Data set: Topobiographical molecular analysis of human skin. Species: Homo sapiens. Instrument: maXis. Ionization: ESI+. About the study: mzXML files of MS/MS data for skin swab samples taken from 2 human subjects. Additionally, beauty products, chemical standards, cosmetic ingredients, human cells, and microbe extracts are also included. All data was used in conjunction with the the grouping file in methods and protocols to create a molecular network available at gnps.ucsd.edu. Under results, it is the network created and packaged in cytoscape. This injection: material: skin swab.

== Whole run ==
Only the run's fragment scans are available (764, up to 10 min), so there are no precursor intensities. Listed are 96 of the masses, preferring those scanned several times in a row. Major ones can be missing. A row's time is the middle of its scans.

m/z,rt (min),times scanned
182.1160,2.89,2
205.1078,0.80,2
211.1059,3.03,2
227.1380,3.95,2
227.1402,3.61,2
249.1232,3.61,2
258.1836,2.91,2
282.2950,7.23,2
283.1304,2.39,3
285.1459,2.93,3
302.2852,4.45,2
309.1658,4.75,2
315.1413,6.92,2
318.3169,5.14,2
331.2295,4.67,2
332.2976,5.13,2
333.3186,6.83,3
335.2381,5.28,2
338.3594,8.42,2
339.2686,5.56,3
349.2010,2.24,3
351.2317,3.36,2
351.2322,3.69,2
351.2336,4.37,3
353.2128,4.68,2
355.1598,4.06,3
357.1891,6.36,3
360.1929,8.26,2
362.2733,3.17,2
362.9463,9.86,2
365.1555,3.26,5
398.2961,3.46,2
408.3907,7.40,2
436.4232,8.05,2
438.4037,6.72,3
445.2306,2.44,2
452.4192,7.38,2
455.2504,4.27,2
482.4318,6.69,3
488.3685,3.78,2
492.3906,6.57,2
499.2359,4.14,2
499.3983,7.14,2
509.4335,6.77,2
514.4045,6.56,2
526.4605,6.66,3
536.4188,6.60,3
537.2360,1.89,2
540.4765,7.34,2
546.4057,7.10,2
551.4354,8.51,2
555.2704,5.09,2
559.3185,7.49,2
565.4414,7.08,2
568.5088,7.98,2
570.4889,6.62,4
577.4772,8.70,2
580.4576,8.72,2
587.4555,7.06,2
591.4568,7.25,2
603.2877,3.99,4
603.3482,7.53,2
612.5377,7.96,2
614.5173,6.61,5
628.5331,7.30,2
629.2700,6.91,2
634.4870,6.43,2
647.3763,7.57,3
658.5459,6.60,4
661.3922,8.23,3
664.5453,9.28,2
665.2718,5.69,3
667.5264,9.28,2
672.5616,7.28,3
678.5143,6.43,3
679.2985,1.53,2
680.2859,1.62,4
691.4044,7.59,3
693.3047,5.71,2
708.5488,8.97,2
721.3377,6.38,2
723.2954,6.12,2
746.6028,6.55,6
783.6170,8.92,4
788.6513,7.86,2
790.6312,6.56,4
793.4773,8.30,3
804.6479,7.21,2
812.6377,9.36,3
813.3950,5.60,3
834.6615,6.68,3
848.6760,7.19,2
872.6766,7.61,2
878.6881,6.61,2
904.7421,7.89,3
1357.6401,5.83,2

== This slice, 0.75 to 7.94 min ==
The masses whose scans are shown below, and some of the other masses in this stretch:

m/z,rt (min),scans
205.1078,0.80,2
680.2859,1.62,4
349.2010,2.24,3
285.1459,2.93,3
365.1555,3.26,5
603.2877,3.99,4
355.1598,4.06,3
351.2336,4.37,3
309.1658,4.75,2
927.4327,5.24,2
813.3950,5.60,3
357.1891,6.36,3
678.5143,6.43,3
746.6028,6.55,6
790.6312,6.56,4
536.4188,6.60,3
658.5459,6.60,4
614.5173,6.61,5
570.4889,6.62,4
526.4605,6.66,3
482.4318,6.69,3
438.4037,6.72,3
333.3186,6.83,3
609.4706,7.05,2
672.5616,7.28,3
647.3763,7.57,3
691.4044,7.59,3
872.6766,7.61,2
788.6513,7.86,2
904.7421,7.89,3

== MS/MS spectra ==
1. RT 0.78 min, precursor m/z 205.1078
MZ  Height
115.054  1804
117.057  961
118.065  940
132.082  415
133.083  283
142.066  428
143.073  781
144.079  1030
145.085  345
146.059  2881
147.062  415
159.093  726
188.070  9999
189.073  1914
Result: Ion formula probably C10H13N4O+. This ion alone may not settle the call.

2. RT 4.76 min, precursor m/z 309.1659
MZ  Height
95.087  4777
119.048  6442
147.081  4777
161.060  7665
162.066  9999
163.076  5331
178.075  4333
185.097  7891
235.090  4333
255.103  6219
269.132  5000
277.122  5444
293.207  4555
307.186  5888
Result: Ion formula probably C15H26NaO5+. This spectrum alone may not be enough to confirm it.

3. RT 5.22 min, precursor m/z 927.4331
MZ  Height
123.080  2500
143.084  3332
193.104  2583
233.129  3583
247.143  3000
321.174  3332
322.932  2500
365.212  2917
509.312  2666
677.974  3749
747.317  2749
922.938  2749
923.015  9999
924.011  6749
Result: Ion formula probably C47H68NaO17+.
Candidates for C47H68O17 [M+Na]+, with the chance of each:
Bryostatin, CCCC=CC=CC(=O)OC1C(=CC(=O)OC)CC2CC(C(C)O)OC(=O)CC(O)CC3CC(OC(C)=O)C(C)(C)C(O)(CC4CC(=CC(=O)OC)CC(C=CC(C)(C)C1(O)O2)O4)O3: 0.46
not listed: 0.54
Fragment ions:
193.104: C8H17O5+
123.080: C8H11O+

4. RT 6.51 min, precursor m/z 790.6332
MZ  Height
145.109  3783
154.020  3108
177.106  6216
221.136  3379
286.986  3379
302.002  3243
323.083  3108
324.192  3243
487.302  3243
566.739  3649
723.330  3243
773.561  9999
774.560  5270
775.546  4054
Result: Ion formula probably C44H89NO8P+. A better scan would help confirm this.

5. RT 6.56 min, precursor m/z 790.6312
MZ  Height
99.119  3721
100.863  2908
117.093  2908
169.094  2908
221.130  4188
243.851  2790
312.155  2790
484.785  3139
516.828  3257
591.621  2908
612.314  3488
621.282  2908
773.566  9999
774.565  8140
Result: Ion formula probably C44H89NO8P+. A better scan would help confirm this.

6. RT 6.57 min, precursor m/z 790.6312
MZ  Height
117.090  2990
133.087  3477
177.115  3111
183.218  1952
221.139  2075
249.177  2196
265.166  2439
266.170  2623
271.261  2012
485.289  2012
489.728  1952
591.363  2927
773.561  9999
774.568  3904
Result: Ion formula probably C44H89NO8P+.

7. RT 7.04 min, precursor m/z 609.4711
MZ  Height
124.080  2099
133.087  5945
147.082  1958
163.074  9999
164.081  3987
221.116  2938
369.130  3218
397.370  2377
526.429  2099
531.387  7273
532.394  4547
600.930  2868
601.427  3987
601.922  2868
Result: Ion formula probably C34H66NaO7+. This ion alone may not settle the call.

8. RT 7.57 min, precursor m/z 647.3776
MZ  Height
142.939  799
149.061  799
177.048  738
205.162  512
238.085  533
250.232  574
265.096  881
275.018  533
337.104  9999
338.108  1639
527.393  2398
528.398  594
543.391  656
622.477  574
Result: Ion formula probably C34H56NaO10+.
Fragment ions:
543.391: C30H55O8+

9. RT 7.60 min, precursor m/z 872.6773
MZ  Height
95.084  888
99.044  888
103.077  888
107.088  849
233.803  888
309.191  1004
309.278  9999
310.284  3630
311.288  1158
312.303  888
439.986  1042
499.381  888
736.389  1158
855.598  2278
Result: Ion formula probably C49H95NO9P+. This ion alone may not settle the call.
Fragment ions:
309.278: C20H37O2+
99.044: C5H7O2+
95.084: C7H11+

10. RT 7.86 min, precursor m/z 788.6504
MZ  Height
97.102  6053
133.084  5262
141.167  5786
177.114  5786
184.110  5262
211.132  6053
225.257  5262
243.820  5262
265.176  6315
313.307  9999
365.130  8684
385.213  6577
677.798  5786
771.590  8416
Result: Ion formula probably C45H91NO7P+.
Fragment ions:
313.307: C20H41O2+
265.176: C16H25O3+
225.257: C16H33+
211.132: C12H19O3+
97.102: C7H13+

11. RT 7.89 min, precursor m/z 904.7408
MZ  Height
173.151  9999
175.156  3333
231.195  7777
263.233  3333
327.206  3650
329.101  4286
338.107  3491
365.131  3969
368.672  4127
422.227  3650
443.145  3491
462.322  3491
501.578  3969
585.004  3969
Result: Ion formula probably C58H98NO6+.
Fragment ions:
462.322: C27H44NO5+
422.227: C26H32NO4+
329.101: C18H17O6+
327.206: C25H27+
263.233: C18H31O+
231.195: C13H27O3+
173.151: C10H21O2+

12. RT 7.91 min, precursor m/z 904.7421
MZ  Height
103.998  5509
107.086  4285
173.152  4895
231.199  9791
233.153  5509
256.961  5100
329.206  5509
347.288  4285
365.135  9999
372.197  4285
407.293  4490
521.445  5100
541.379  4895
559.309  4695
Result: Ion formula probably C58H98NO6+.
Fragment ions:
407.293: C28H39O2+
372.197: C25H26NO2+
365.135: C22H21O5+
329.206: C21H29O3+
233.153: C15H21O2+
173.152: C10H21O2+
107.086: C8H11+

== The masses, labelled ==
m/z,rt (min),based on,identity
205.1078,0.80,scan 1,tentatively C10H13N4O+
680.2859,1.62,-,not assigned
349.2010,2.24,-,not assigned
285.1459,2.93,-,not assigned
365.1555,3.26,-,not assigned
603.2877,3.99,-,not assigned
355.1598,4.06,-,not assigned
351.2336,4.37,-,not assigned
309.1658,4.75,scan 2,tentatively C15H26NaO5+
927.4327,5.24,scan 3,tentatively C47H68NaO17+
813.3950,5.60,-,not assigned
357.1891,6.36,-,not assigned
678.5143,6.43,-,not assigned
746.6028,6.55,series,"likely an ethoxylated polymer, one of a series with steps of C2H4O"
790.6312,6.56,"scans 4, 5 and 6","tentatively C44H89NO8P+, in a PEG-type series, so probably a contaminant"
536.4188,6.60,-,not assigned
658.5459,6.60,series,"likely an ethoxylated polymer, one of a series with steps of C2H4O"
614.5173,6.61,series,"likely an ethoxylated polymer, one of a series with steps of C2H4O"
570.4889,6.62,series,"likely an ethoxylated polymer, one of a series with steps of C2H4O"
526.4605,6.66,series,"likely an ethoxylated polymer, one of a series with steps of C2H4O"
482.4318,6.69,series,"likely an ethoxylated polymer, one of a series with steps of C2H4O"
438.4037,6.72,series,"likely an ethoxylated polymer, one of a series with steps of C2H4O"
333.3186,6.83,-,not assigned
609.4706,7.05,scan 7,"tentatively C34H66NaO7+, in a PEG-type series, so probably a contaminant"
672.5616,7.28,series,"likely an ethoxylated polymer, one of a series with steps of C2H4O"
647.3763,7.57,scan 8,"tentatively C34H56NaO10+, in a PEG-type series, so probably a contaminant"
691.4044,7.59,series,"likely an ethoxylated polymer, one of a series with steps of C2H4O"
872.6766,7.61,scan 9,tentatively C49H95NO9P+
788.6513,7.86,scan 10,"tentatively C45H91NO7P+, in a PEG-type series, so probably a contaminant"
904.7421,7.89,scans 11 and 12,tentatively C58H98NO6+